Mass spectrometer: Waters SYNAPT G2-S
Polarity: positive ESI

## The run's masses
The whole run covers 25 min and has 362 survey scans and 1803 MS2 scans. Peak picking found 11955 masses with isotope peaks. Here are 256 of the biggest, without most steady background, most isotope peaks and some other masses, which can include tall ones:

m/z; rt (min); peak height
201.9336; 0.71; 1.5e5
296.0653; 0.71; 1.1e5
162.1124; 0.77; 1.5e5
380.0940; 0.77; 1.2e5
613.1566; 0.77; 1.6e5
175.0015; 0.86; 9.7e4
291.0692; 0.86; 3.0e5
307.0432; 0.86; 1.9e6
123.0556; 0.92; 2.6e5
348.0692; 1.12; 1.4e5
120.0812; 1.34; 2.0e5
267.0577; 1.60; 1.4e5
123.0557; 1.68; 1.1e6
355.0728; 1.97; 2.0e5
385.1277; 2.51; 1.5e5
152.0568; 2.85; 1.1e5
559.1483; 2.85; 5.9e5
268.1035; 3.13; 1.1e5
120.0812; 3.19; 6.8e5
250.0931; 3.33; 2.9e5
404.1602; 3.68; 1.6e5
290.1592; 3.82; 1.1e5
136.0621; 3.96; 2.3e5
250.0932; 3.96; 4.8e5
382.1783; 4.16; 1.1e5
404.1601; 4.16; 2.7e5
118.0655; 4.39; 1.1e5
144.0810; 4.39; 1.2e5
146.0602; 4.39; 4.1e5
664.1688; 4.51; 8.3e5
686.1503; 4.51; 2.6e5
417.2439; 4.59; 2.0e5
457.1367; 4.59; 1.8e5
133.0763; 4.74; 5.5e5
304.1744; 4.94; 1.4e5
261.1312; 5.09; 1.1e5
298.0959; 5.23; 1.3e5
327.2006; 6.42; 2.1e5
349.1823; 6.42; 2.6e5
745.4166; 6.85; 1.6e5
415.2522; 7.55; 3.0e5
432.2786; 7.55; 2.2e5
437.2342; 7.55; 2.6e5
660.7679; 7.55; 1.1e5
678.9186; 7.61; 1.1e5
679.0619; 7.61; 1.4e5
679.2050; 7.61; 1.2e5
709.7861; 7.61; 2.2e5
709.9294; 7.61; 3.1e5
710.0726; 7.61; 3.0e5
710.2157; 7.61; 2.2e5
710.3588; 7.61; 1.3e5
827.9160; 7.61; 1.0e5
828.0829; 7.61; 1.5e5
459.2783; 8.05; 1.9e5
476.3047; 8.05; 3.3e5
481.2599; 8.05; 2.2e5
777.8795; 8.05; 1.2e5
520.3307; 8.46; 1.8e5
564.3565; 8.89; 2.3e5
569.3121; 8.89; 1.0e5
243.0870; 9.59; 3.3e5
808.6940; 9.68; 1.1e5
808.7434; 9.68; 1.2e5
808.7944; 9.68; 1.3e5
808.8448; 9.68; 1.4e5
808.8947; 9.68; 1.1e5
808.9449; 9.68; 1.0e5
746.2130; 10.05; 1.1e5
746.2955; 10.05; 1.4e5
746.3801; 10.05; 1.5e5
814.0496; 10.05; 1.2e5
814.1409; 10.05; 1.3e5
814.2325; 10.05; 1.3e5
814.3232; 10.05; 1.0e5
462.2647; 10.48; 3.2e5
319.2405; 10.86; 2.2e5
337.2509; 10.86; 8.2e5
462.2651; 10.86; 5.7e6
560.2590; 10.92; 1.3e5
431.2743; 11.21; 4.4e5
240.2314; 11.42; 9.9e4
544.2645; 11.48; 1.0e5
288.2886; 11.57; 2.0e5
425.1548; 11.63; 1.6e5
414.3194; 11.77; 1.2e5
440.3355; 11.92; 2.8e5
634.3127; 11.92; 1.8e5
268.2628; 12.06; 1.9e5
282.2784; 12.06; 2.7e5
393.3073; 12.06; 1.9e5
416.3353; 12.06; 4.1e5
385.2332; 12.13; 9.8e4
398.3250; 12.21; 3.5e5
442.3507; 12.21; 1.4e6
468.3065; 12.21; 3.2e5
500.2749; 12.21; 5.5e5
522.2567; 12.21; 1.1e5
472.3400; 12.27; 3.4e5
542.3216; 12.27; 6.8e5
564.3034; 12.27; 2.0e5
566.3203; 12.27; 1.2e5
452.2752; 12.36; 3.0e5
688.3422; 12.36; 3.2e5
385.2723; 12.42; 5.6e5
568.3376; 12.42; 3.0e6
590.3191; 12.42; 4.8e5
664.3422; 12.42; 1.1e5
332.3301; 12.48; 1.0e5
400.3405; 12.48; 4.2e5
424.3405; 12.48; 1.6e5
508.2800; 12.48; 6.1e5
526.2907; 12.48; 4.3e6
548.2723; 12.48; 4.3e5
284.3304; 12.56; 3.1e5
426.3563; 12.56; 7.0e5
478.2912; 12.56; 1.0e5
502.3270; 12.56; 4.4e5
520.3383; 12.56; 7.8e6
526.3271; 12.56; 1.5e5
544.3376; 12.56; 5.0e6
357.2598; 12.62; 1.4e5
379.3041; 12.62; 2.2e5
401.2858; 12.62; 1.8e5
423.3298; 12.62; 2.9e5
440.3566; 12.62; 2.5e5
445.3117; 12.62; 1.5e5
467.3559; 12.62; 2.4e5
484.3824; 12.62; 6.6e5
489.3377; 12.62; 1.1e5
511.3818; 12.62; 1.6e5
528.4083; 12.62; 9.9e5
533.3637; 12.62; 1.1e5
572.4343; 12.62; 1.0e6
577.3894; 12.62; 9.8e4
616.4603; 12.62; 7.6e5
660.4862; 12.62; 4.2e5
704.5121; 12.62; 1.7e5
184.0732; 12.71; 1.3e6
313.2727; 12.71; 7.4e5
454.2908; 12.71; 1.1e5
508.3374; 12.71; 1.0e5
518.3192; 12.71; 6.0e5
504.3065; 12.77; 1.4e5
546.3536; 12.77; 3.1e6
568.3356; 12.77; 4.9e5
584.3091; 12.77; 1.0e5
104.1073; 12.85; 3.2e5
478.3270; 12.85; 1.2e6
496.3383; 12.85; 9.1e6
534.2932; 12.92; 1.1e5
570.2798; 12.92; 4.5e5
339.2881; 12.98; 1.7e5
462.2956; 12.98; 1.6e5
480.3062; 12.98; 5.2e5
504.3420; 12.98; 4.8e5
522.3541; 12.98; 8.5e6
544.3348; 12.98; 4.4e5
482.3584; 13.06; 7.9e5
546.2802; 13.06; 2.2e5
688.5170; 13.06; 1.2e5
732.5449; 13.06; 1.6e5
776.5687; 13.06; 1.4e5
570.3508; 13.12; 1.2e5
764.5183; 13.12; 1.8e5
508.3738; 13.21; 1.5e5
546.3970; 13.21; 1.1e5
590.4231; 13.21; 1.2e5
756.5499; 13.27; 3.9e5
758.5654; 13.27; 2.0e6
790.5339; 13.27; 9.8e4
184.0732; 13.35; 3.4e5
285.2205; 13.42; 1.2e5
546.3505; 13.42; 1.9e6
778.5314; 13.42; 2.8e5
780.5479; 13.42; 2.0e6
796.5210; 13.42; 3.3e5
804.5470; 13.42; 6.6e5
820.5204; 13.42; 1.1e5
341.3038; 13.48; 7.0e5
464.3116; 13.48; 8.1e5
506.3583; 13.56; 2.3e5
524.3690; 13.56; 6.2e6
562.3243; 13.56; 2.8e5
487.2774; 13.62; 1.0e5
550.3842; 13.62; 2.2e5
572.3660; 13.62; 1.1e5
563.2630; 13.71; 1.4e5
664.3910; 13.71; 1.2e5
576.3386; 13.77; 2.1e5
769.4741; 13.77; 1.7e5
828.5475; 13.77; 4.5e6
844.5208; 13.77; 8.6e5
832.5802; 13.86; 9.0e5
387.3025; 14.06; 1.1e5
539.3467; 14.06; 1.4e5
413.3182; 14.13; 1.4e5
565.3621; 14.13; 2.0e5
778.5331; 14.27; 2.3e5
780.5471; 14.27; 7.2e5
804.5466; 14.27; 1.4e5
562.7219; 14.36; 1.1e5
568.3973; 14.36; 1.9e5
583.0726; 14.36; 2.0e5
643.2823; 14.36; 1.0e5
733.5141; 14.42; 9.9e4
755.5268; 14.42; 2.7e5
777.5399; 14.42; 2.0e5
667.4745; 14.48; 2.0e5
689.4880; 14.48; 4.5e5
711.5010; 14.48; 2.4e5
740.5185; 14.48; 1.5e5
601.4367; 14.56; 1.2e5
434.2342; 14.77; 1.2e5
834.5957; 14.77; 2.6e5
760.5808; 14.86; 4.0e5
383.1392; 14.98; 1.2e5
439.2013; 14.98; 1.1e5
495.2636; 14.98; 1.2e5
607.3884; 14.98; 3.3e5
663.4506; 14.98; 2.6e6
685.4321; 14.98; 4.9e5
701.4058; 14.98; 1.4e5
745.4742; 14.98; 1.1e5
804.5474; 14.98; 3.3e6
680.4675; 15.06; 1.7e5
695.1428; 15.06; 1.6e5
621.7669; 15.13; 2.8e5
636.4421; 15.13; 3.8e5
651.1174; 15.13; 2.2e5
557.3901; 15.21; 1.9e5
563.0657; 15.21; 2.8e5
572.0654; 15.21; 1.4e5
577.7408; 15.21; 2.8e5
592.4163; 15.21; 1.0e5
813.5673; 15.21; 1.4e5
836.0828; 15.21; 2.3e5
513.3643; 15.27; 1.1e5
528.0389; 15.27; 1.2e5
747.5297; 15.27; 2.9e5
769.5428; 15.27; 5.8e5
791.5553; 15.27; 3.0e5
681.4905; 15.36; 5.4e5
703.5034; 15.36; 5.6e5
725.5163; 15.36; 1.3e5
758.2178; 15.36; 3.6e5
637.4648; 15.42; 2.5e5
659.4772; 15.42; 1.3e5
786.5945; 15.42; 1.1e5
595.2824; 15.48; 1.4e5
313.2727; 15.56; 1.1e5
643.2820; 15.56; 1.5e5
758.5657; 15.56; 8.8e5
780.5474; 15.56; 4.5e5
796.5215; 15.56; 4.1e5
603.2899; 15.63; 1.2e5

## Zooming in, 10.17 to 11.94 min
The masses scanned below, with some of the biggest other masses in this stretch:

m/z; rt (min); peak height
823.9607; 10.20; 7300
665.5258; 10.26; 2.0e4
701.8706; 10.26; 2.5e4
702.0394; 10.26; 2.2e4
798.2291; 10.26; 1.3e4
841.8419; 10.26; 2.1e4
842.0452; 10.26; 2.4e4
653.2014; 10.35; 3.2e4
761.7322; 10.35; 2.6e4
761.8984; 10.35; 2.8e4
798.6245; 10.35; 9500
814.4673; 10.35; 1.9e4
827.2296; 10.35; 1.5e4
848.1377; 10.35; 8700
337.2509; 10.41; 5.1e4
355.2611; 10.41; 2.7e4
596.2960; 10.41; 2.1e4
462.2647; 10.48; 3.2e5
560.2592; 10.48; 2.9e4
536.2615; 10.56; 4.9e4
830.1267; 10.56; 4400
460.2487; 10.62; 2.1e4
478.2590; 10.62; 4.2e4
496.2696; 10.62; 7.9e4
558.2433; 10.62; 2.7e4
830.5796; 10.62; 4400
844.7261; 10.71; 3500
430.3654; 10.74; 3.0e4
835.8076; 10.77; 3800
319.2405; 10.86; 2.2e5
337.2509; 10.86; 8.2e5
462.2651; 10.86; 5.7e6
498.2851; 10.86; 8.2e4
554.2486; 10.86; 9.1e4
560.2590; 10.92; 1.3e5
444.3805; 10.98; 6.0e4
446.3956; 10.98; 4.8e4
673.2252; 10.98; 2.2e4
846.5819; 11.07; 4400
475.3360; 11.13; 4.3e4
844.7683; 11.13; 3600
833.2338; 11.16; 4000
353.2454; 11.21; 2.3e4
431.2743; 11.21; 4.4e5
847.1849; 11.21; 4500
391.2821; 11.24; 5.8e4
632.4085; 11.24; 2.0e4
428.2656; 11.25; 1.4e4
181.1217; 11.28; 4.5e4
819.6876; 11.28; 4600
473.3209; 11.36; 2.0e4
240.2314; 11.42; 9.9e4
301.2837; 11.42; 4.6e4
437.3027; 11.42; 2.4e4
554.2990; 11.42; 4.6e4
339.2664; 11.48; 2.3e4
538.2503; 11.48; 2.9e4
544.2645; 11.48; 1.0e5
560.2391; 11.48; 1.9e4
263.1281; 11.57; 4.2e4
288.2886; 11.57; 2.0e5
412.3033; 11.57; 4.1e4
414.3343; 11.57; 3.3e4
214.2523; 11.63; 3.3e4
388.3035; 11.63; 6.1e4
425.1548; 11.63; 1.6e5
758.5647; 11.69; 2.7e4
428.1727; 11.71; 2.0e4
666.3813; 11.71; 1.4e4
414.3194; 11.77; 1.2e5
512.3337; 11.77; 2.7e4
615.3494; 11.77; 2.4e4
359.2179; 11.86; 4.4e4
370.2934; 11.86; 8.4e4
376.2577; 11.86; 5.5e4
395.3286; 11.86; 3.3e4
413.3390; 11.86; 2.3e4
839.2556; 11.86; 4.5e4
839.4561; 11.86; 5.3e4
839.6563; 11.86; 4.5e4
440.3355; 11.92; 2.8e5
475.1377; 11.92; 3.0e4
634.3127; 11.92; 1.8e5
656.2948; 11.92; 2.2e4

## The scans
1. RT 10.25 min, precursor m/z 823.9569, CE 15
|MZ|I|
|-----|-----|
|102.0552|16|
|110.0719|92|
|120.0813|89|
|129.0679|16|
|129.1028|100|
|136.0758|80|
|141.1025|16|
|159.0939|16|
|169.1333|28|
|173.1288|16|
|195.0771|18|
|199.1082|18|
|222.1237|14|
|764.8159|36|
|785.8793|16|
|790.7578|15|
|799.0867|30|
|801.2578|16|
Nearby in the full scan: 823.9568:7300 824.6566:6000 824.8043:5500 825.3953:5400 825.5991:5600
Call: Small ions: 120.0813 C8H10N+, 102.0552 C4H8NO2+. Often a marker: 120.0813 (phenylalanine immonium); isomers are possible. The spectrum may be mixed.

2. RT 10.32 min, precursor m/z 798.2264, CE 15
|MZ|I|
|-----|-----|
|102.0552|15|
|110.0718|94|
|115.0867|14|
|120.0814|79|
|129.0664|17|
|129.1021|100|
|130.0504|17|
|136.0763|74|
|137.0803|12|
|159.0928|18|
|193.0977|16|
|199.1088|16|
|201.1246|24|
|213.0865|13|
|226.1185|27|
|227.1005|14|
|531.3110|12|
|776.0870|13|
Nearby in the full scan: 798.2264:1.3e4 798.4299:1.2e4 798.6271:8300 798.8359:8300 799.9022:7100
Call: Small ions: 130.0504 C5H8NO3+, 120.0814 C8H10N+, 115.0867 C5H11N2O+, 102.0552 C4H8NO2+. Often a marker: 120.0814 (phenylalanine immonium); isomers are possible. The spectrum may be mixed.

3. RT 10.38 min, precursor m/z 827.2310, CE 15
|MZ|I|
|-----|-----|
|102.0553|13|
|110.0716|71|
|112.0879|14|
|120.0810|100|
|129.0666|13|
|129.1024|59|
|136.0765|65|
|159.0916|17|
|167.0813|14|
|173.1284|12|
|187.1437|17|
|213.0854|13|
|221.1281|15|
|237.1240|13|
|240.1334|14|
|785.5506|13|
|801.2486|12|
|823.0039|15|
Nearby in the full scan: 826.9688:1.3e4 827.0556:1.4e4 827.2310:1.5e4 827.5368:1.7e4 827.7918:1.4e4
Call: Small ions: 159.0916 C10H11N2+, 136.0765 C8H10NO+, 120.0810 C8H10N+, 102.0553 C4H8NO2+. Often a marker: 159.0916 (tryptophan immonium), 136.0765 (tyrosine immonium), 120.0810 (phenylalanine immonium); isomers are possible. The spectrum may be mixed.

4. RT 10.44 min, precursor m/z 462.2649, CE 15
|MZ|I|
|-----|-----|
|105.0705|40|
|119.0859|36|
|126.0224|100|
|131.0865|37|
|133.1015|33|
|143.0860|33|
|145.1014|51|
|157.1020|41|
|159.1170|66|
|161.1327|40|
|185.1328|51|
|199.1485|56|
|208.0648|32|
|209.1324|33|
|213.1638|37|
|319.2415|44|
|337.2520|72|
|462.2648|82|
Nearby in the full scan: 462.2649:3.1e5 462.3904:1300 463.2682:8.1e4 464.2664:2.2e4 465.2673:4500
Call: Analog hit: FA 22:6 amide of taurine | [M+H]+ | delta +26.0157 | +C2H2. Likely C26H39NO4S, observed as [M+H]+. Likely change: C2H2 more (two carbons and a double bond). Treat the relationship as a lead only.
Annotated peaks:
105.0705: C8H9+
119.0859: C9H11+
126.0224: C2H8NO3S+
131.0865: C10H11+
133.1015: C10H13+
143.0860: C11H11+
145.1014: C11H13+
157.1020: C12H13+
159.1170: C12H15+
161.1327: C12H17+
185.1328: C14H17+
199.1485: C15H19+
209.1324: C16H17+
213.1638: C16H21+
319.2415: C24H31+
337.2520: C24H33O+
462.2648: precursor

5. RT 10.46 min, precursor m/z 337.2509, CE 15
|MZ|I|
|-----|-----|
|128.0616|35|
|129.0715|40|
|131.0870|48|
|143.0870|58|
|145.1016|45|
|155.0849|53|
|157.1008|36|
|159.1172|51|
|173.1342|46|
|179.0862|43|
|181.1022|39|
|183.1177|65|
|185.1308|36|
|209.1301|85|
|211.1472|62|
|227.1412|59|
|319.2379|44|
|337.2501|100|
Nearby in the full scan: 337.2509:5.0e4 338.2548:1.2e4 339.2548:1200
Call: Appears at about the same time as scan 4, which has this ion among its fragments, so it may be a piece broken off in the ion source. From this scan alone: Small ions: 159.1172 C12H15+, 145.1016 C11H13+.

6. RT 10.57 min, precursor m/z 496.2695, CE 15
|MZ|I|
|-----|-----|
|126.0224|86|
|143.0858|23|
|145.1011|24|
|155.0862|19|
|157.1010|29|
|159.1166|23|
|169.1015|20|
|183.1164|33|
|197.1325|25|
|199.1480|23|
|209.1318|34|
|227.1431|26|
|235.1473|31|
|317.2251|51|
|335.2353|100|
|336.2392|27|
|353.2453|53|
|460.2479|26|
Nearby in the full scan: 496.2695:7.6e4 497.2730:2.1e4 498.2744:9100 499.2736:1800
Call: Tentatively 7-oxo-taurodeoxycholate, CC(CCC(=O)NCCS(=O)(=O)O)C1CCC2C3C(=O)CC4CC(O)CCC4(C)C3CC(O)C12C or a related isomer (C26H43NO7S, [M+H-H2O]+). Estimated probability 0.52. Likely class: Steroids and steroid derivatives.
Possible structures (probability):
0.28 7-oxo-taurodeoxycholate, CC(CCC(=O)NCCS(=O)(=O)O)C1CCC2C3C(=O)CC4CC(O)CCC4(C)C3CC(O)C12C as [M+H-H2O]+
0.09 CC(CCC(=O)NCCS(=O)(=O)O)C1CCC2C3=CCC4CC(O)CCC4(C)C3CC(=O)C21C as [M+H]+ (in silico)
0.63 something else
Annotated peaks:
126.0224: C2H8NO3S+
143.0858: C11H11+
145.1011: C11H13+
155.0862: C12H11+
157.1010: C12H13+
159.1166: C12H15+
169.1015: C13H13+
183.1164: C14H15+
197.1325: C15H17+
199.1480: C15H19+
209.1318: C16H17+
227.1431: C16H19O+
235.1473: C18H19+
317.2251: C24H29+
335.2353: C24H31O+

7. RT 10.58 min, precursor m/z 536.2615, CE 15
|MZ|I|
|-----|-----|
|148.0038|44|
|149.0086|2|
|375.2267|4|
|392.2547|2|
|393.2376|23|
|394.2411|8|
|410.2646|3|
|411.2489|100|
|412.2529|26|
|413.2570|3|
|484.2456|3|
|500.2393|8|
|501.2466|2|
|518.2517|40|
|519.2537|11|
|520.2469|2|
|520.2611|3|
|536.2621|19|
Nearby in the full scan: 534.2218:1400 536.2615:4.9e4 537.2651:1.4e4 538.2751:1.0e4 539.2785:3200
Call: C26H43NO7S, [M+Na]+, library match (level 2). SMILES C(CC(C)C1CCC2C3C(O)CC4CC(=O)CCC4(C)C3CC(O)C12C)C(=O)NCCS(=O)(=O)O.
Annotated peaks:
411.2489: C24H36NaO4+
536.2621: precursor

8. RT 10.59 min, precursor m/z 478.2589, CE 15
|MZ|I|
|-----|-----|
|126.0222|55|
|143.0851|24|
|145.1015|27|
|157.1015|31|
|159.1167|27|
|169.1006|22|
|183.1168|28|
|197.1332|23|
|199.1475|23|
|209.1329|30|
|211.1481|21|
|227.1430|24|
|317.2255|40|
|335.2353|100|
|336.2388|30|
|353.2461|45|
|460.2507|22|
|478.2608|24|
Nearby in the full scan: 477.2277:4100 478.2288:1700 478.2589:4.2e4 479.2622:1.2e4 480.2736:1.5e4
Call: Comes out with scan 6, and together they fit one molecule, C26H43NO7S, as [M+H-H2O]+ there and [M+H-2H2O]+ here. The ion is then C26H40NO5S+.
Annotated peaks:
126.0222: C2H8NO3S+
143.0851: C11H11+
145.1015: C11H13+
157.1015: C12H13+
159.1167: C12H15+
169.1006: C13H13+
183.1168: C14H15+
197.1332: C15H17+
199.1475: C15H19+
209.1329: C16H17+
211.1481: C16H19+
227.1430: C16H19O+
317.2255: C24H29+
335.2353: C24H31O+
353.2461: C24H33O2+
460.2507: C26H38NO4S+ (H2O lost)
478.2608: precursor

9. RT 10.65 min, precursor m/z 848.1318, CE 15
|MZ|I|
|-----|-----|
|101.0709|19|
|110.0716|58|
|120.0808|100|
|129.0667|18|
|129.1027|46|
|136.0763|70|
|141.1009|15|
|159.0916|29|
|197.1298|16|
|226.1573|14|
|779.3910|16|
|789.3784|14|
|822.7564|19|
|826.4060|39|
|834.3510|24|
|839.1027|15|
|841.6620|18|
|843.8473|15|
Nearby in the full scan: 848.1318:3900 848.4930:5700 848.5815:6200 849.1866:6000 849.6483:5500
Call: Small ions: 159.0916 C10H11N2+, 120.0808 C8H10N+, 101.0709 C4H9N2O+. Often a marker: 159.0916 (tryptophan immonium), 120.0808 (phenylalanine immonium); isomers are possible. The spectrum may be mixed.

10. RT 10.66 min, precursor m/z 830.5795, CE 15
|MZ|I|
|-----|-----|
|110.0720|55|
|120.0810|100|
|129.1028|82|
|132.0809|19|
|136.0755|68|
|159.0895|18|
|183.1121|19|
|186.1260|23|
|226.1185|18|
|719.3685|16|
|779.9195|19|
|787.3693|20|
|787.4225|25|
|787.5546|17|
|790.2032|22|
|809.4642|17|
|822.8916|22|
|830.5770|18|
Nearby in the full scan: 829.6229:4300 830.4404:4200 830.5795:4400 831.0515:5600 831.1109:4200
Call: Small ions: 132.0809 C9H10N+, 120.0810 C8H10N+. Often a marker: 120.0810 (phenylalanine immonium); isomers are possible. The spectrum may be mixed.

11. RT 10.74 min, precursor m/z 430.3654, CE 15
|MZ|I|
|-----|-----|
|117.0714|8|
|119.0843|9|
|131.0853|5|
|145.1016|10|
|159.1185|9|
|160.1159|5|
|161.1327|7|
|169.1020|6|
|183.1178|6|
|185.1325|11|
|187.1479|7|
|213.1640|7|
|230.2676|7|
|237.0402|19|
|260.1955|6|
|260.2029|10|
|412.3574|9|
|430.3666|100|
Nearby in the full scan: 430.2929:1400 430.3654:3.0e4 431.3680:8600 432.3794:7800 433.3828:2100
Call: Precursor loses H2O to 412.3574. Small ions: 169.1020 C13H13+, 161.1327 C12H17+, 145.1016 C11H13+, 131.0853 C10H11+.

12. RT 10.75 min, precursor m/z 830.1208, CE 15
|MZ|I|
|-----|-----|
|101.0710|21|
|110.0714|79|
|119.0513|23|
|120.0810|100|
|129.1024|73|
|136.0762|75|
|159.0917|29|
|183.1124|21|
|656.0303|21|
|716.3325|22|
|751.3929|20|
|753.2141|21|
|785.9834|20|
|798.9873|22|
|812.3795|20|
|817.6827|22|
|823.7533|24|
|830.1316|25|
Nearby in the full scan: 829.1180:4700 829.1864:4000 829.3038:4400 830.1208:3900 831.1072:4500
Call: Small ions: 159.0917 C10H11N2+, 120.0810 C8H10N+, 101.0710 C4H9N2O+. Often a marker: 159.0917 (tryptophan immonium), 120.0810 (phenylalanine immonium); isomers are possible. The spectrum may be mixed.

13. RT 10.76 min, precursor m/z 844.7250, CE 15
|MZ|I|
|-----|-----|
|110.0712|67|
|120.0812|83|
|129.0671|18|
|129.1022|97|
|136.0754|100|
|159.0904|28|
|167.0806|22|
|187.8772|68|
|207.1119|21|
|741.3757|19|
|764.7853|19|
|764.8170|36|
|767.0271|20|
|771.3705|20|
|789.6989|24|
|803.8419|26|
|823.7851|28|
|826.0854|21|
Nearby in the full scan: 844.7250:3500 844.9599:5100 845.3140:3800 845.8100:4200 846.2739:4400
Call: Small ions: 120.0812 C8H10N+. Often a marker: 120.0812 (phenylalanine immonium); isomers are possible. The spectrum may be mixed.

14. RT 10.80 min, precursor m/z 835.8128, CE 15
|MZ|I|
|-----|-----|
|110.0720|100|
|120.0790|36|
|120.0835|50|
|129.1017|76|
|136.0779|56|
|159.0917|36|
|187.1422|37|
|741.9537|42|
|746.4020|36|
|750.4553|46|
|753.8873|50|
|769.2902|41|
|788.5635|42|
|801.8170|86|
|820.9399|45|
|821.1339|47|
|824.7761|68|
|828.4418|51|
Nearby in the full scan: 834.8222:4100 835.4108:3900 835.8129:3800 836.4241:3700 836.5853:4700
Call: Small ions: 159.0917 C10H11N2+. Often a marker: 159.0917 (tryptophan immonium); isomers are possible. The spectrum may be mixed.

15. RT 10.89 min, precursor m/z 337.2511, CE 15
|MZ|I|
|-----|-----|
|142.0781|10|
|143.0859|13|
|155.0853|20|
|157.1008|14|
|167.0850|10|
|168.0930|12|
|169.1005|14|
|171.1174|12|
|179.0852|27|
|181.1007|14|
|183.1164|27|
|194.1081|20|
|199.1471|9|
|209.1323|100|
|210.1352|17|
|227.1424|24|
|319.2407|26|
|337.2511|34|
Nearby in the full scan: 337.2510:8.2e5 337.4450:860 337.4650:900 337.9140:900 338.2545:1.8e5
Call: Ion formula probably C24H33O+. May be an in-source fragment. Estimated probability 0.77.
Annotated peaks:
143.0859: C11H11+
155.0853: C12H11+
157.1008: C12H13+
167.0850: C13H11+
168.0930: C13H12+•
169.1005: C13H13+
171.1174: C13H15+
179.0852: C14H11+
181.1007: C14H13+
183.1164: C14H15+
194.1081: C15H14+•
199.1471: C15H19+
209.1323: C16H17+
227.1424: C16H19O+
319.2407: C24H31+ (H2O lost)
337.2511: precursor

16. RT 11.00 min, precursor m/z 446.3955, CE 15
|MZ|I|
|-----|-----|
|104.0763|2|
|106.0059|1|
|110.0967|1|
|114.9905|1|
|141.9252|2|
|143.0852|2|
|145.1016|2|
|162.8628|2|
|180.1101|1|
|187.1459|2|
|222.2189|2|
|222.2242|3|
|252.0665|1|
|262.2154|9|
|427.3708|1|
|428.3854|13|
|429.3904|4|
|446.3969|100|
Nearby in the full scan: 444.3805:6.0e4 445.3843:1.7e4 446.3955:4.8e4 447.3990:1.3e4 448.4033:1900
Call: Ion formula probably C29H52NO2+. This scan alone may not settle the call.

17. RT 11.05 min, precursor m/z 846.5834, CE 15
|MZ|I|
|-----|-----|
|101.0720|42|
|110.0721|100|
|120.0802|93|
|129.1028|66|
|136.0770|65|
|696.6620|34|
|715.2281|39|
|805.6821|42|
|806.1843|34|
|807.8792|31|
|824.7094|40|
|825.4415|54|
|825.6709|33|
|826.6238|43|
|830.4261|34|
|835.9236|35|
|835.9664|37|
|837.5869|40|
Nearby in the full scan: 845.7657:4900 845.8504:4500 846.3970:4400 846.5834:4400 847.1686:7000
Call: Small ions: 136.0770 C8H10NO+, 101.0720 C4H9N2O+. Often a marker: 136.0770 (tyrosine immonium); isomers are possible. The spectrum may be mixed.

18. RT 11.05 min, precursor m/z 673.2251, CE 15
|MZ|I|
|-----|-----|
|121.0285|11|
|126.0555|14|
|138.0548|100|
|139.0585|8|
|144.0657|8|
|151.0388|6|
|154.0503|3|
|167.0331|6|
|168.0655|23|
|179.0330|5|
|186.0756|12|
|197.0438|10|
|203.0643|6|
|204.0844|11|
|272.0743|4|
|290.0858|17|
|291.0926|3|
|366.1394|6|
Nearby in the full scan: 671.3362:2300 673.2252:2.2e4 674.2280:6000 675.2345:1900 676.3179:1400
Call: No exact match. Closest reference: 6'-SLN, CC(=O)NC1C(O)OC(CO)C(OC2OC(COC3(C(=O)O)CC(O)C(NC(C)=O)C(C(O)C(O)CO)O3)C(O)C(O)C2O)C1O ([M+H-H2O]+ 657.2349), shifted by +15.9949 (+O). Ion formula C25H41N2O19+. Reads as an extra oxygen (hydroxylated or oxidized form). The link is tentative.
Annotated peaks:
121.0285: C7H5O2+
126.0555: C6H8NO2+
138.0548: C7H8NO2+
144.0657: C6H10NO3+
151.0388: C8H7O3+
154.0503: C7H8NO3+
167.0331: C8H7O4+
168.0655: C8H10NO3+
179.0330: C9H7O4+
186.0756: C8H12NO4+
197.0438: C9H9O5+
290.0858: C11H16NO8+
366.1394: C14H24NO10+

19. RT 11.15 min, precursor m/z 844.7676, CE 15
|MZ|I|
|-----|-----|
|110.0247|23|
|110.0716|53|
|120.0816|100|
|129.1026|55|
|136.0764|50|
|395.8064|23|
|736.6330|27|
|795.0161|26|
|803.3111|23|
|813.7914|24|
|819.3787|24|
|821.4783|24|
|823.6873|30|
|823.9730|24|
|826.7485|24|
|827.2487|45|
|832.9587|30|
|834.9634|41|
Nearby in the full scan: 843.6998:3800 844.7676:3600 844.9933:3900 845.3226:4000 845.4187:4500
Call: Small ions: 136.0764 C8H10NO+, 120.0816 C8H10N+, 110.0247 C5H4NO2+. Often a marker: 136.0764 (tyrosine immonium), 120.0816 (phenylalanine immonium); isomers are possible. The spectrum may be mixed.

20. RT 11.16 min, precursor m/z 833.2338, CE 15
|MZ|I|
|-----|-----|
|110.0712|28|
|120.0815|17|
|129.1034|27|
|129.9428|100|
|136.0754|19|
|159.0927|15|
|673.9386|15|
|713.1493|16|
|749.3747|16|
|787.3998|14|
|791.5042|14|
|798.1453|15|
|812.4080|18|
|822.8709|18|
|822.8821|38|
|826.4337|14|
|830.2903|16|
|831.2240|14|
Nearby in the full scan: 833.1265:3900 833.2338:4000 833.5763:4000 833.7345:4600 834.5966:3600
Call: Small ions: 129.1034 C6H13N2O+, 120.0815 C8H10N+. Often a marker: 120.0815 (phenylalanine immonium); isomers are possible. The spectrum may be mixed.

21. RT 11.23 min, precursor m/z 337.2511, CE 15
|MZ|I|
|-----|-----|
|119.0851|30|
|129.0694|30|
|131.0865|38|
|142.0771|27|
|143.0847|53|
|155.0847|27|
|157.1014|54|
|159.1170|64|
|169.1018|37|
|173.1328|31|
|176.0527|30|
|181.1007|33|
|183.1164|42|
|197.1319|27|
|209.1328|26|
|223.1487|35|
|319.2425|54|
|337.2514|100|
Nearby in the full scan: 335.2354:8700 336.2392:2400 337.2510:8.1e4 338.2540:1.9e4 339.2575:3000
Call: Ion formula probably C24H33O+. Estimated probability 0.56.
Annotated peaks:
119.0851: C9H11+
129.0694: C10H9+
131.0865: C10H11+
142.0771: C11H10+•
143.0847: C11H11+
155.0847: C12H11+
157.1014: C12H13+
159.1170: C12H15+
169.1018: C13H13+
173.1328: C13H17+
181.1007: C14H13+
183.1164: C14H15+
197.1319: C15H17+
209.1328: C16H17+
223.1487: C17H19+
319.2425: C24H31+ (H2O lost)
337.2514: precursor

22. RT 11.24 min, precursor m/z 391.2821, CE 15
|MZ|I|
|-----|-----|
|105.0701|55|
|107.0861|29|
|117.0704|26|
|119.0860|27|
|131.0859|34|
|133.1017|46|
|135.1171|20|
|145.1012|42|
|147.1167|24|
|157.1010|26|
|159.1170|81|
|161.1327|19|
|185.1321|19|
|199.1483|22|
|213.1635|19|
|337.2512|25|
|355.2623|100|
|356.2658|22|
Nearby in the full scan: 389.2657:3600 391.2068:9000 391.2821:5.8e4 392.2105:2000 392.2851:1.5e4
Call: Ion C24H39O4+, likely [M+H]+ of C24H38O4; structure open. Estimated probability 0.78. Likely class: Steroids and steroid derivatives.
Possible structures for C24H38O4 [M+H]+ (probability):
0.09 CC(CCC(=O)O)C1CCC2C3CC(=O)C4CC(O)CCC4(C)C3CCC12C
0.05 3beta,7beta-Dihydroxychol-5-en-24-oic Acid, CC(CCC(=O)O)C1CCC2C3C(O)C=C4CC(O)CCC4(C)C3CCC12C
0.86 something else
Annotated peaks:
105.0701: C8H9+
107.0861: C8H11+
117.0704: C9H9+
119.0860: C9H11+
131.0859: C10H11+
133.1017: C10H13+
135.1171: C10H15+
145.1012: C11H13+
147.1167: C11H15+
157.1010: C12H13+
159.1170: C12H15+
161.1327: C12H17+
185.1321: C14H17+
199.1483: C15H19+
213.1635: C16H21+
337.2512: C24H33O+ (3 H2O lost)
355.2623: C24H35O2+ (2 H2O lost)

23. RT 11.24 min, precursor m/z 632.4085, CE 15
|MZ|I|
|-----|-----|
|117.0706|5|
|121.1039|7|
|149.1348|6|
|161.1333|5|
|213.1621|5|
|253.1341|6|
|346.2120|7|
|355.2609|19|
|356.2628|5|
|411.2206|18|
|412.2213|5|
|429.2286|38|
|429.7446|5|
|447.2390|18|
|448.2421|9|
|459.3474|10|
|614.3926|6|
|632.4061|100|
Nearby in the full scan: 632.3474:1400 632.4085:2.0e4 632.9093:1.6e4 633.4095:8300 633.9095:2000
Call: Small ions: 161.1333 C12H17+, 117.0706 C9H9+. The spectrum may be mixed.

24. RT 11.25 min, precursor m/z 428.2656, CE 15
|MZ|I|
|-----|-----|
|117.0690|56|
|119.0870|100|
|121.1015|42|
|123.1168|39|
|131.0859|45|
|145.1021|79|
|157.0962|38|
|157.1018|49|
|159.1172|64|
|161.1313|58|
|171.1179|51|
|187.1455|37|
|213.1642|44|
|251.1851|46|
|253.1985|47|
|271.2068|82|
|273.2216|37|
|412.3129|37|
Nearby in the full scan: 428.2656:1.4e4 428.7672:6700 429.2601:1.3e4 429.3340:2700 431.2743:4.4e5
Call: Small ions: 171.1179 C13H15+, 159.1172 C12H15+, 157.1018 C12H13+, 145.1021 C11H13+, 131.0859 C10H11+, 123.1168 C9H15+, 121.1015 C9H13+.

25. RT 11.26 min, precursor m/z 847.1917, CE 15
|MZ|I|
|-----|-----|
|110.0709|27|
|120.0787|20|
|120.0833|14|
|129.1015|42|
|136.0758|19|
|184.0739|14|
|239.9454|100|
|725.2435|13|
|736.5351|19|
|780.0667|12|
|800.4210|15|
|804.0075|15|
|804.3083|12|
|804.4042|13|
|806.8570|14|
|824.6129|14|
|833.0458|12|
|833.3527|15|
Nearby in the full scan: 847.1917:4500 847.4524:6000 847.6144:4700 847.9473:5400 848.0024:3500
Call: Small ions: 110.0709 C5H8N3+. Often a marker: 110.0709 (histidine immonium); isomers are possible. The spectrum may be mixed.

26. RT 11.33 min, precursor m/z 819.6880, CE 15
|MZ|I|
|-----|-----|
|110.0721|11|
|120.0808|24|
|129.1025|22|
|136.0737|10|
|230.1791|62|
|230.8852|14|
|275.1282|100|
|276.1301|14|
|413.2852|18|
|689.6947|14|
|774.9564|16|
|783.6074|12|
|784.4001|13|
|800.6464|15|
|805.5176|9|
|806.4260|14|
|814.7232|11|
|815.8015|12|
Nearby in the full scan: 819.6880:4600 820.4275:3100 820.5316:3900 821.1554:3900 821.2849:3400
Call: Small ions: 120.0808 C8H10N+. Often a marker: 120.0808 (phenylalanine immonium); isomers are possible. The spectrum may be mixed.

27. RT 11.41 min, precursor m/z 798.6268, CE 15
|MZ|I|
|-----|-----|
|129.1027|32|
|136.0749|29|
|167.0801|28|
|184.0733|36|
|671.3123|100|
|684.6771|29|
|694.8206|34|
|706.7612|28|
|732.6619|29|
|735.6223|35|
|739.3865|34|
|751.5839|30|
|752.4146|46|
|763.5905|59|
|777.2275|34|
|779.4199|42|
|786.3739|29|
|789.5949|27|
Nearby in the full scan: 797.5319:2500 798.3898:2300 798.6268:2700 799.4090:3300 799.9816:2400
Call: Precursor loses H2O + NH3 to 763.5905. The spectrum may be mixed.

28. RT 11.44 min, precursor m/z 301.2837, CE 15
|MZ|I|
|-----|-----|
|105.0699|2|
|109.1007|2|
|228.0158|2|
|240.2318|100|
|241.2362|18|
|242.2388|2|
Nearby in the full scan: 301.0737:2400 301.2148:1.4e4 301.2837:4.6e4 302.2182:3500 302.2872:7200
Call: [M+H]+ of C17H36N2O2; probably lauramidopropyl dimethylamine oxide, CCCCCCCCCCCC(=O)NCCC[N+](C)(C)[O-] or a near isomer. Estimated probability 0.76. Likely class: Fatty Acyls.
Annotated peaks:
240.2318: C15H30NO+ (C2H7NO lost)

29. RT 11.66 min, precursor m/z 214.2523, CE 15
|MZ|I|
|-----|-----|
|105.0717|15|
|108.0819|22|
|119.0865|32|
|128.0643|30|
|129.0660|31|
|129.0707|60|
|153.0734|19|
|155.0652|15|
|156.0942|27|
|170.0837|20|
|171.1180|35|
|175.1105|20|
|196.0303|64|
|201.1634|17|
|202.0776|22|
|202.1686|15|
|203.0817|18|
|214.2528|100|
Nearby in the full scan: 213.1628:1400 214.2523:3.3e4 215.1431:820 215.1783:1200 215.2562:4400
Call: Unknown.

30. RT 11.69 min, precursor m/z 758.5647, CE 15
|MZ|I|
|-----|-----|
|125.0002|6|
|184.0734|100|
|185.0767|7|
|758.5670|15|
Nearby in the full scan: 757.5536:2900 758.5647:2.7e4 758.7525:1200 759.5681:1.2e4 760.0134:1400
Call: Lipid PC 34:2 (C42H80NO8P, [M+H]+); chains and positions are not fixed. Estimated probability 0.97.
Annotated peaks:
125.0002: C2H6O4P+
184.0734: C5H15NO4P+
758.5670: precursor

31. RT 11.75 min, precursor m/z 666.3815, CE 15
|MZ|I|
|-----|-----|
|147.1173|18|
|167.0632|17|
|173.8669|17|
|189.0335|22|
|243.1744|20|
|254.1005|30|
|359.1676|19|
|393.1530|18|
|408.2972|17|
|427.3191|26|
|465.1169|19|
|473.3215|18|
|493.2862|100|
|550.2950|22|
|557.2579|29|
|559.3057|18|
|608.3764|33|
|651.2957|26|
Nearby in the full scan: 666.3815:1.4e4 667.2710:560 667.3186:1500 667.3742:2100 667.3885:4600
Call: Small ions: 147.1173 C11H15+.

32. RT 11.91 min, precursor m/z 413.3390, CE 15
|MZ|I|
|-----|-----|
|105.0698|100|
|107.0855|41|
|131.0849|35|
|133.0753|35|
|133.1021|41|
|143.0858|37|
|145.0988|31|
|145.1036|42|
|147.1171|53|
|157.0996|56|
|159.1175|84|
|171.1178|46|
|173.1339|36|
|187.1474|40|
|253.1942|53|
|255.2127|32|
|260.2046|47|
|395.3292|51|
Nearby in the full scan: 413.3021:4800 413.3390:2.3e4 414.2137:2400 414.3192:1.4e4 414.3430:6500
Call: Ion formula probably C28H45O2+. Estimated probability 0.84. Likely class: Steroids and steroid derivatives.
Annotated peaks:
105.0698: C8H9+
107.0855: C8H11+
131.0849: C10H11+
133.1021: C10H13+
143.0858: C11H11+
147.1171: C11H15+
159.1175: C12H15+
171.1178: C13H15+
173.1339: C13H17+
187.1474: C14H19+
253.1942: C19H25+
255.2127: C19H27+
395.3292: C28H43O+ (H2O lost)

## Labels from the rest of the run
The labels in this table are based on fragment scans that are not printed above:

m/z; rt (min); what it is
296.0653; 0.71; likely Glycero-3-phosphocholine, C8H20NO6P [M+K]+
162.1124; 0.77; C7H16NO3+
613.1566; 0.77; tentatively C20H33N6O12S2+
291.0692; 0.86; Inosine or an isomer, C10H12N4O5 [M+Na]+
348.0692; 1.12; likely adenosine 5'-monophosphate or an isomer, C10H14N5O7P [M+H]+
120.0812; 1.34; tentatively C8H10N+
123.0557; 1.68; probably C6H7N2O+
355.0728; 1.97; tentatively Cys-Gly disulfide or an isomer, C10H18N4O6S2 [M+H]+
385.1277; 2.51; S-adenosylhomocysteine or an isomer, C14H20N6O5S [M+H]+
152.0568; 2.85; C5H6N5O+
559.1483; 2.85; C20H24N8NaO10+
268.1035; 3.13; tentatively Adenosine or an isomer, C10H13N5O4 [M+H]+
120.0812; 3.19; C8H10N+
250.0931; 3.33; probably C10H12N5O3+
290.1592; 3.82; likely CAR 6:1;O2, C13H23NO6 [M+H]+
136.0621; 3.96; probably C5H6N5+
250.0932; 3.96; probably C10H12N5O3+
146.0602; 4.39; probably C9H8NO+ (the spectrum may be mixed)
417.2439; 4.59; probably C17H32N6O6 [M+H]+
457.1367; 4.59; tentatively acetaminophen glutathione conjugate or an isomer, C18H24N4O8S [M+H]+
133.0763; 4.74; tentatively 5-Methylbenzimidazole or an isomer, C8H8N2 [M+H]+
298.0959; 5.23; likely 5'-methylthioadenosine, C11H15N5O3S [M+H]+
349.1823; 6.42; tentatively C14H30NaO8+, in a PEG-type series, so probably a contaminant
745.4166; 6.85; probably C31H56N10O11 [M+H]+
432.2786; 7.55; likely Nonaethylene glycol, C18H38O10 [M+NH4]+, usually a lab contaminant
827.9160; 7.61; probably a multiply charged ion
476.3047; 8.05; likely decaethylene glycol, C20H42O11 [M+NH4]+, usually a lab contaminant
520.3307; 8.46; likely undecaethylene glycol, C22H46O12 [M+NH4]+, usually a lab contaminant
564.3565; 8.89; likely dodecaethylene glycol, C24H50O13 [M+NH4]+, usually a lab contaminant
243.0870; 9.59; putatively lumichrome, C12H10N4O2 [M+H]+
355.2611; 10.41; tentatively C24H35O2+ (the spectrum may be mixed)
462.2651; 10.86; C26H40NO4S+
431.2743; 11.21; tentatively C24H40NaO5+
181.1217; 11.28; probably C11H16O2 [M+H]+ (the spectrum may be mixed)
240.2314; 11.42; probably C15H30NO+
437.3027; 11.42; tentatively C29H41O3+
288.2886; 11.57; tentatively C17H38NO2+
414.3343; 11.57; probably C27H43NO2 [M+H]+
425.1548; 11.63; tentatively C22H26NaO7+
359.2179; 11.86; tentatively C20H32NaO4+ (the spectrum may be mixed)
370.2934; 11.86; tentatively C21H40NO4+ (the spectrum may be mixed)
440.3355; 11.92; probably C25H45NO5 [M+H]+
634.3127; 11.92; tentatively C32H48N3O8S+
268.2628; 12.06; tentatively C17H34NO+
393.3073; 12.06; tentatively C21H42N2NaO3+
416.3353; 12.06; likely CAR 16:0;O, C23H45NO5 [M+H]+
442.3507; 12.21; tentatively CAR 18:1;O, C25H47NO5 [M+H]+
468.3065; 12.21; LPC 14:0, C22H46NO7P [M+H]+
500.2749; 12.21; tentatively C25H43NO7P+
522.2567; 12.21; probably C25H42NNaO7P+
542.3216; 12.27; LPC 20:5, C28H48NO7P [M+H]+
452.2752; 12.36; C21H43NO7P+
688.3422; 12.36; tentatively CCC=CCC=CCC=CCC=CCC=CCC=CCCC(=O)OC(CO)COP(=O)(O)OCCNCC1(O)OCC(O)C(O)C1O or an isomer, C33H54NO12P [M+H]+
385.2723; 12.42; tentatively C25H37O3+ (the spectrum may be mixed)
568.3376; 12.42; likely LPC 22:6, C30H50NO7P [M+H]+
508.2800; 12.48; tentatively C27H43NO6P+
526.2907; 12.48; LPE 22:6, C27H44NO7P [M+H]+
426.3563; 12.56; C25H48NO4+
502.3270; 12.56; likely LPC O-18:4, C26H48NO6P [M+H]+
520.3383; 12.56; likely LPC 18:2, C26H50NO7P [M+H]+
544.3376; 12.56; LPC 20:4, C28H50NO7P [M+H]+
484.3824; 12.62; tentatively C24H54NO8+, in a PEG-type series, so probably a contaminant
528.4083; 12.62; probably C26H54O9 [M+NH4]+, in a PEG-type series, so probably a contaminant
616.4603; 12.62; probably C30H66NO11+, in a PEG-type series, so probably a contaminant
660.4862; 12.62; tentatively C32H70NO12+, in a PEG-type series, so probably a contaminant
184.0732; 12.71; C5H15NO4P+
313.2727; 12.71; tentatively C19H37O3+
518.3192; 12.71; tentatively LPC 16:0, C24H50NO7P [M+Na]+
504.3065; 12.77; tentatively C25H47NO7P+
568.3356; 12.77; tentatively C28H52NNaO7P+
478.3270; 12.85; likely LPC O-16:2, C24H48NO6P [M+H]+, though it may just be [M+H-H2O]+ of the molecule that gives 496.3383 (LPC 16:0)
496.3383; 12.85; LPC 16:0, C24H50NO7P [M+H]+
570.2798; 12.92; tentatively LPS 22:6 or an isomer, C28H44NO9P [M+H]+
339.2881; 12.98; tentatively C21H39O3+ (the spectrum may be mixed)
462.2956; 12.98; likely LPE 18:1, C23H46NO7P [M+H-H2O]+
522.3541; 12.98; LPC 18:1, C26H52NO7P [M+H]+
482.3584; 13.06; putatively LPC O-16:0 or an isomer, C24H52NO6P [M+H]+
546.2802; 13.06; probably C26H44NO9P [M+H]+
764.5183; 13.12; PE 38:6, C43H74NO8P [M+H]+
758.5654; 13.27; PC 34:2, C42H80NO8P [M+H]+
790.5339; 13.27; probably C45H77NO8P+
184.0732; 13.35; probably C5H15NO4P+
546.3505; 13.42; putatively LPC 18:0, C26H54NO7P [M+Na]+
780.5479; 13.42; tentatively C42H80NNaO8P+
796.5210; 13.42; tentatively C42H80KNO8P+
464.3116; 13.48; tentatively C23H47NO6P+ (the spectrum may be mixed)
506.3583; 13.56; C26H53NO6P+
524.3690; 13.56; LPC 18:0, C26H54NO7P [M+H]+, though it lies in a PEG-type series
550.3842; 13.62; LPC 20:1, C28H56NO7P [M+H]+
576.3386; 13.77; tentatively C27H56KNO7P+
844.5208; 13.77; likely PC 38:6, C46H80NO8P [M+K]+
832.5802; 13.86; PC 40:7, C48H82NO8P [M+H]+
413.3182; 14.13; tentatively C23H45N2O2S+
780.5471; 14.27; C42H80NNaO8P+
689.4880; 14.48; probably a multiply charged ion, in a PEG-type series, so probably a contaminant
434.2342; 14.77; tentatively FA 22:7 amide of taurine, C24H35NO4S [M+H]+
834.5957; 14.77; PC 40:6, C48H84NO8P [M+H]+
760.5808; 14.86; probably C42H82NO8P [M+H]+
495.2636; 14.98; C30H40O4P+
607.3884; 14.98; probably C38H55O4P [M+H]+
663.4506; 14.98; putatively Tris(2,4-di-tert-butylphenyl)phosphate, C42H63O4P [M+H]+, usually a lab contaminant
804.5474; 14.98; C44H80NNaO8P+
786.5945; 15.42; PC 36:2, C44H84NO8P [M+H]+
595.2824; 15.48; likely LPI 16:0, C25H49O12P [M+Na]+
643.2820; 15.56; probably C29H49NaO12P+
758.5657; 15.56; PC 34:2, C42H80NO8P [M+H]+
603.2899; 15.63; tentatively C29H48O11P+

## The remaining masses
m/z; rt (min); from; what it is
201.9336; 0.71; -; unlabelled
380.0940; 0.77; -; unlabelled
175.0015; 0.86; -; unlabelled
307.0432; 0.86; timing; probably [M+K]+ of the molecule that gives 291.0692 (Inosine or an isomer)
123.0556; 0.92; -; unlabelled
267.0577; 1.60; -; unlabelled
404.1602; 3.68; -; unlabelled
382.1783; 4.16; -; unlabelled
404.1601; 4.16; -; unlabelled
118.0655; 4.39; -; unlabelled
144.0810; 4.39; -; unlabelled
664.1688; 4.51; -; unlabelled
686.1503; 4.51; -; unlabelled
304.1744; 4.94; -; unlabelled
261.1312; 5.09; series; probably a PEG-type polymer or detergent, one of a series with steps of C2H4O
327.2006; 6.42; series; probably a PEG-type polymer or detergent, one of a series with steps of C2H4O
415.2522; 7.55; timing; probably [M+H]+ of the molecule that gives 432.2786 (likely Nonaethylene glycol), usually a lab contaminant
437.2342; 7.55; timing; probably [M+Na]+ of the molecule that gives 432.2786 (likely Nonaethylene glycol), usually a lab contaminant
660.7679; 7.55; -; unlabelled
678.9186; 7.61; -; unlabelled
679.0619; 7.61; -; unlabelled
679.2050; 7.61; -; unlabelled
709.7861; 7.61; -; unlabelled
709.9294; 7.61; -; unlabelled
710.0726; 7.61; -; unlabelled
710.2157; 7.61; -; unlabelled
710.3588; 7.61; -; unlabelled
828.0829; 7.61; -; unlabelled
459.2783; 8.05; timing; probably [M+H]+ of the molecule that gives 476.3047 (likely decaethylene glycol), usually a lab contaminant
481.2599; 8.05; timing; probably [M+Na]+ of the molecule that gives 476.3047 (likely decaethylene glycol), usually a lab contaminant
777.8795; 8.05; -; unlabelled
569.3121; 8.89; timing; probably [M+Na]+ of the molecule that gives 564.3565 (likely dodecaethylene glycol), usually a lab contaminant
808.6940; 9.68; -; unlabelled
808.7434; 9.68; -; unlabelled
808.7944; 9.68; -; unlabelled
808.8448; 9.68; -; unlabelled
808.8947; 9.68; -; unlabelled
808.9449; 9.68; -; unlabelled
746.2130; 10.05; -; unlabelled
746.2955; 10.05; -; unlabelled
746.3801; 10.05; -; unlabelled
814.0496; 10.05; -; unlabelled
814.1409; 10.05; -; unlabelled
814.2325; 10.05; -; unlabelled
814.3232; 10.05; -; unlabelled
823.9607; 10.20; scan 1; unlabelled
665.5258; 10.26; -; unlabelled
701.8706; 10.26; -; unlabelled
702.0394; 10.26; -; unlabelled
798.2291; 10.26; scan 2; unlabelled
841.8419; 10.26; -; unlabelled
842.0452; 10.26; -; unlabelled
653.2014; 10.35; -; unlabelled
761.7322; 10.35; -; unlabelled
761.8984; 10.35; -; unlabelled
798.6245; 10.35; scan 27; unlabelled
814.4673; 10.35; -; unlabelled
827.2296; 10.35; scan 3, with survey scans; probably an isotope peak of 826.8890
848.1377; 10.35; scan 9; unlabelled
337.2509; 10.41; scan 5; unlabelled
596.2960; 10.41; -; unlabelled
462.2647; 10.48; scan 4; probably C26H39NO4S [M+H]+
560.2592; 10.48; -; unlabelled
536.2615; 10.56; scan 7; putatively CC(CCC(=O)NCCS(=O)(=O)O)C1CCC2C3C(O)CC4CC(=O)CCC4(C)C3CC(O)C12C, C26H43NO7S [M+Na]+
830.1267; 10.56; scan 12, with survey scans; probably an isotope peak of 829.1217
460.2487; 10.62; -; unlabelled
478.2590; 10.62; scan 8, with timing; probably [M+H-2H2O]+ of the molecule that gives 496.2696 (tentatively 7-oxo-taurodeoxycholate or an isomer)
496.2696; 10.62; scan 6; tentatively 7-oxo-taurodeoxycholate or an isomer, C26H43NO7S [M+H-H2O]+
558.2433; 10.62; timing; probably [M+2Na-H]+ of the molecule that gives 536.2615 (C26H43NO7S)
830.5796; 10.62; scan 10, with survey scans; probably an isotope peak of 830.0801
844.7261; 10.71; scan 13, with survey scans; probably an isotope peak of 844.3996
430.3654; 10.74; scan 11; unlabelled
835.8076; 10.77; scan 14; unlabelled
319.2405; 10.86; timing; probably an in-source fragment of the molecule that gives 337.2509 (tentatively C24H33O+)
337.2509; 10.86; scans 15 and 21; tentatively C24H33O+
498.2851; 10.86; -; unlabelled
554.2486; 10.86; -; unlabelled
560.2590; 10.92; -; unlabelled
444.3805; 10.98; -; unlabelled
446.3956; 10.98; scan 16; tentatively C29H52NO2+
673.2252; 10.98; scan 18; C25H41N2O19+
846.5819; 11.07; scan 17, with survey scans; probably an isotope peak of 846.2526
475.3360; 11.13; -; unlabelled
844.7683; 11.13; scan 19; unlabelled
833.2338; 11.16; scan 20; unlabelled
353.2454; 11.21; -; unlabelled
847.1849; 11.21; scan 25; unlabelled
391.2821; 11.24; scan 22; probably C24H38O4 [M+H]+
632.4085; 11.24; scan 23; unlabelled
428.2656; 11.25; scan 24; unlabelled
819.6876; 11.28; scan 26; unlabelled
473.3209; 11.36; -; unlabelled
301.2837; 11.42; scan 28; likely lauramidopropyl dimethylamine oxide or an isomer, C17H36N2O2 [M+H]+, usually a lab contaminant
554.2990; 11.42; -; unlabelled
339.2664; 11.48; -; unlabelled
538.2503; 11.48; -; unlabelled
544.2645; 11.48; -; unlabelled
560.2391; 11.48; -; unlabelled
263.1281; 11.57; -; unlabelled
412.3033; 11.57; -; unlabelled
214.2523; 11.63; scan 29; unlabelled
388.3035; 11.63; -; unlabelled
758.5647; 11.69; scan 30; PC 34:2, C42H80NO8P [M+H]+
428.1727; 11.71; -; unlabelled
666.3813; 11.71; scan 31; unlabelled
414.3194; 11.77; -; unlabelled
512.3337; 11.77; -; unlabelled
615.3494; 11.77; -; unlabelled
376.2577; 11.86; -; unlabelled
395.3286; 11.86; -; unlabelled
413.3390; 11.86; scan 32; tentatively C28H45O2+
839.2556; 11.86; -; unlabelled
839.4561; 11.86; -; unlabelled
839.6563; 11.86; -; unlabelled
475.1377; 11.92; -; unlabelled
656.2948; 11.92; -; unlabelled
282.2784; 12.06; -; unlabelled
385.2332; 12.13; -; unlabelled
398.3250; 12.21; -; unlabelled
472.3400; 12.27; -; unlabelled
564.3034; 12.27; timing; probably [M+Na]+ of the molecule that gives 542.3216 (LPC 20:5)
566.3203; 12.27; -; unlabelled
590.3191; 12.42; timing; probably [M+Na]+ of the molecule that gives 568.3376 (likely LPC 22:6)
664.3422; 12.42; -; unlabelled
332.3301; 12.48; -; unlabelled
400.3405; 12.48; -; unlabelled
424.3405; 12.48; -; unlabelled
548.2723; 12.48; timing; probably [M+Na]+ of the molecule that gives 526.2907 (LPE 22:6)
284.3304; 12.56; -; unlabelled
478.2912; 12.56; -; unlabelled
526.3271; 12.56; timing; probably [M+H-H2O]+ of the molecule that gives 544.3376 (LPC 20:4)
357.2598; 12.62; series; probably a PEG-type polymer or detergent, one of a series with steps of C2H4O
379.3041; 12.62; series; probably a PEG-type polymer or detergent, one of a series with steps of C2H4O
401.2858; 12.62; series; probably a PEG-type polymer or detergent, one of a series with steps of C2H4O
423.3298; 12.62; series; probably a PEG-type polymer or detergent, one of a series with steps of C2H4O
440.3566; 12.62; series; probably a PEG-type polymer or detergent, one of a series with steps of C2H4O
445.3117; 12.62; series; probably a PEG-type polymer or detergent, one of a series with steps of C2H4O
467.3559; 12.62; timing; probably [M+H]+ of the molecule that gives 484.3824 (tentatively C24H50O8), in a PEG-type series, so probably a contaminant
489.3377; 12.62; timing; probably [M+Na]+ of the molecule that gives 484.3824 (tentatively C24H50O8), in a PEG-type series, so probably a contaminant
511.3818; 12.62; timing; probably [M+H]+ of the molecule that gives 528.4083 (C26H54O9), in a PEG-type series, so probably a contaminant
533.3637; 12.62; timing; probably [M+Na]+ of the molecule that gives 528.4083 (C26H54O9), in a PEG-type series, so probably a contaminant
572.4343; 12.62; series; probably a PEG-type polymer or detergent, one of a series with steps of C2H4O
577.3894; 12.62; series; probably a PEG-type polymer or detergent, one of a series with steps of C2H4O
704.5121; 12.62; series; probably a PEG-type polymer or detergent, one of a series with steps of C2H4O
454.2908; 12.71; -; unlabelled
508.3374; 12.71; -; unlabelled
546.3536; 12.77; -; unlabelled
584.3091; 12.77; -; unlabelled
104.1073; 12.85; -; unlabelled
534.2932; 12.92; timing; probably [M+K]+ of the molecule that gives 496.3383 (LPC 16:0)
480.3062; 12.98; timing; probably [M+H]+ of the molecule that gives 462.2956 (likely LPE 18:1)
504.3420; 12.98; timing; probably [M+H-H2O]+ of the molecule that gives 522.3541 (LPC 18:1)
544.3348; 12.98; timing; probably [M+Na]+ of the molecule that gives 522.3541 (LPC 18:1)
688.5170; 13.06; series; probably a PEG-type polymer or detergent, one of a series with steps of C2H4O
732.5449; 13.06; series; probably a PEG-type polymer or detergent, one of a series with steps of C2H4O
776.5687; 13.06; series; probably a PEG-type polymer or detergent, one of a series with steps of C2H4O
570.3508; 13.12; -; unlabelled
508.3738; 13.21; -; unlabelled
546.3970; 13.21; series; probably a PEG-type polymer or detergent, one of a series with steps of C2H4O
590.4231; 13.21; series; probably a PEG-type polymer or detergent, one of a series with steps of C2H4O
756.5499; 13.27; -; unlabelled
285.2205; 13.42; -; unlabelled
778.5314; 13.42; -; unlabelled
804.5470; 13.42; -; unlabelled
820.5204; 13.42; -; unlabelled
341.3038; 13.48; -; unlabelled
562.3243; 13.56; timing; probably [M+K]+ of the molecule that gives 524.3690 (LPC 18:0), though it lies in a PEG-type series
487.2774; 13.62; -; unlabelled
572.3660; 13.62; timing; probably [M+Na]+ of the molecule that gives 550.3842 (LPC 20:1)
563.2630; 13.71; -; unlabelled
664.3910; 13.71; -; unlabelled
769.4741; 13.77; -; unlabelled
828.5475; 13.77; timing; probably [M+Na]+ of the molecule that gives 844.5208 (likely PC 38:6)
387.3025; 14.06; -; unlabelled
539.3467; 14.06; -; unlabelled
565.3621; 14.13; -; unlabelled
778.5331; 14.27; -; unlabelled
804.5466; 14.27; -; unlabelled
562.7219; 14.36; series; probably a PEG-type polymer or detergent, one of a series with steps of C2H4O
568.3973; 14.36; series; probably a PEG-type polymer or detergent, one of a series with steps of C2H4O
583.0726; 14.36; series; probably a PEG-type polymer or detergent, one of a series with steps of C2H4O
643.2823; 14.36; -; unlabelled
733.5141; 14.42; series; probably a PEG-type polymer or detergent, one of a series with steps of C2H4O
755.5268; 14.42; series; probably a PEG-type polymer or detergent, one of a series with steps of C2H4O
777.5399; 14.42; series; probably a PEG-type polymer or detergent, one of a series with steps of C2H4O
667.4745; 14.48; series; probably a PEG-type polymer or detergent, one of a series with steps of C2H4O
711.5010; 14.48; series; probably a PEG-type polymer or detergent, one of a series with steps of C2H4O
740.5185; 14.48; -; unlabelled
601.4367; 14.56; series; probably a PEG-type polymer or detergent, one of a series with steps of C2H4O
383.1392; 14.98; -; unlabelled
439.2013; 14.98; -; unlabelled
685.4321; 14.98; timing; probably [M+Na]+ of the molecule that gives 663.4506 (putatively Tris(2,4-di-tert-butylphenyl)phosphate), usually a lab contaminant
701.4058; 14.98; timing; probably [M+K]+ of the molecule that gives 663.4506 (putatively Tris(2,4-di-tert-butylphenyl)phosphate), usually a lab contaminant
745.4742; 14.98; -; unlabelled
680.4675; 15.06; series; probably a PEG-type polymer or detergent, one of a series with steps of C2H4O
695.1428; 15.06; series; probably a PEG-type polymer or detergent, one of a series with steps of C2H4O
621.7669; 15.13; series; probably a PEG-type polymer or detergent, one of a series with steps of C2H4O
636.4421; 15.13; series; probably a PEG-type polymer or detergent, one of a series with steps of C2H4O
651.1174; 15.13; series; probably a PEG-type polymer or detergent, one of a series with steps of C2H4O
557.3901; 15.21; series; probably a PEG-type polymer or detergent, one of a series with steps of C2H4O
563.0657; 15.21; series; probably a PEG-type polymer or detergent, one of a series with steps of C2H4O
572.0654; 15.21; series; probably a PEG-type polymer or detergent, one of a series with steps of C2H4O
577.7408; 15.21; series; probably a PEG-type polymer or detergent, one of a series with steps of C2H4O
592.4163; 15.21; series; probably a PEG-type polymer or detergent, one of a series with steps of C2H4O
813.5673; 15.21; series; probably a PEG-type polymer or detergent, one of a series with steps of C2H4O
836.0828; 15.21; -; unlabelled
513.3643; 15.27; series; probably a PEG-type polymer or detergent, one of a series with steps of C2H4O
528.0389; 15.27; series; probably a PEG-type polymer or detergent, one of a series with steps of C2H4O
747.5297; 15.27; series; probably a PEG-type polymer or detergent, one of a series with steps of C2H4O
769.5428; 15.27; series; probably a PEG-type polymer or detergent, one of a series with steps of C2H4O
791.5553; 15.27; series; probably a PEG-type polymer or detergent, one of a series with steps of C2H4O
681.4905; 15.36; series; probably a PEG-type polymer or detergent, one of a series with steps of C2H4O
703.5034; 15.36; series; probably a PEG-type polymer or detergent, one of a series with steps of C2H4O
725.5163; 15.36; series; probably a PEG-type polymer or detergent, one of a series with steps of C2H4O
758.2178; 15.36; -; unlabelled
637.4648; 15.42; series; probably a PEG-type polymer or detergent, one of a series with steps of C2H4O
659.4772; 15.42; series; probably a PEG-type polymer or detergent, one of a series with steps of C2H4O
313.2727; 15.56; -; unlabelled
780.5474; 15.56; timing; probably [M+Na]+ of the molecule that gives 758.5657 (PC 34:2)
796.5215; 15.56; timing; probably [M+K]+ of the molecule that gives 758.5657 (PC 34:2)

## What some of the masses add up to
- At 0.86 min, 2 masses probably come from one molecule, Inosine or an isomer (C10H12N4O5): 291.0692 [M+Na]+ and 307.0432 [M+K]+.
- At 7.55 min, 3 masses probably come from one molecule, likely Nonaethylene glycol (C18H38O10), usually a lab contaminant: 432.2786 [M+NH4]+, 415.2522 [M+H]+ and 437.2342 [M+Na]+.
- At 8.05 min, 3 masses probably come from one molecule, likely decaethylene glycol (C20H42O11), usually a lab contaminant: 476.3047 [M+NH4]+, 459.2783 [M+H]+ and 481.2599 [M+Na]+.
- At 8.89 min, 2 masses probably come from one molecule, likely dodecaethylene glycol (C24H50O13), usually a lab contaminant: 564.3565 [M+NH4]+ and 569.3121 [M+Na]+.
- At 10.56 min, 2 masses probably come from one molecule, putatively CC(CCC(=O)NCCS(=O)(=O)O)C1CCC2C3C(O)CC4CC(=O)CCC4(C)C3CC(O)C12C (C26H43NO7S): 536.2615 [M+Na]+ and 558.2433 [M+2Na-H]+.
- At 10.62 min, 2 masses probably come from one molecule, tentatively 7-oxo-taurodeoxycholate or an isomer (C26H43NO7S): 496.2696 [M+H-H2O]+ and 478.2590 [M+H-2H2O]+.
- At 12.27 min, 2 masses probably come from one molecule, LPC 20:5 (C28H48NO7P): 542.3216 [M+H]+ and 564.3034 [M+Na]+.
- At 12.42 min, 2 masses probably come from one molecule, likely LPC 22:6 (C30H50NO7P): 568.3376 [M+H]+ and 590.3191 [M+Na]+.
- At 12.48 min, 2 masses probably come from one molecule, LPE 22:6 (C27H44NO7P): 526.2907 [M+H]+ and 548.2723 [M+Na]+.
- At 12.56 min, 2 masses probably come from one molecule, LPC 20:4 (C28H50NO7P): 544.3376 [M+H]+ and 526.3271 [M+H-H2O]+.
- At 12.62 min, 3 masses probably come from one molecule, C26H54O9, in a PEG-type series, so probably a contaminant: 528.4083 [M+NH4]+, 511.3818 [M+H]+ and 533.3637 [M+Na]+.
- At 12.62 min, 3 masses probably come from one molecule, C24H50O8, in a PEG-type series, so probably a contaminant: 484.3824 [M+NH4]+, 467.3559 [M+H]+ and 489.3377 [M+Na]+.
- At 12.85 min, 2 masses probably come from one molecule, LPC 16:0 (C24H50NO7P): 496.3383 [M+H]+ and 534.2932 [M+K]+.
- At 12.98 min, 3 masses probably come from one molecule, LPC 18:1 (C26H52NO7P): 522.3541 [M+H]+, 544.3348 [M+Na]+ and 504.3420 [M+H-H2O]+.
- At 12.98 min, 2 masses probably come from one molecule, likely LPE 18:1 (C23H46NO7P): 462.2956 [M+H-H2O]+ and 480.3062 [M+H]+.
- At 13.56 min, 2 masses probably come from one molecule, LPC 18:0 (C26H54NO7P), though it lies in a PEG-type series: 524.3690 [M+H]+ and 562.3243 [M+K]+.
- At 13.62 min, 2 masses probably come from one molecule, LPC 20:1 (C28H56NO7P): 550.3842 [M+H]+ and 572.3660 [M+Na]+.
- At 13.77 min, 2 masses probably come from one molecule, likely PC 38:6 (C46H80NO8P): 844.5208 [M+K]+ and 828.5475 [M+Na]+.
- At 14.98 min, 3 masses probably come from one molecule, putatively Tris(2,4-di-tert-butylphenyl)phosphate (C42H63O4P), usually a lab contaminant: 663.4506 [M+H]+, 685.4321 [M+Na]+ and 701.4058 [M+K]+.
- At 15.56 min, 3 masses probably come from one molecule, PC 34:2 (C42H80NO8P): 758.5657 [M+H]+, 780.5474 [M+Na]+ and 796.5215 [M+K]+.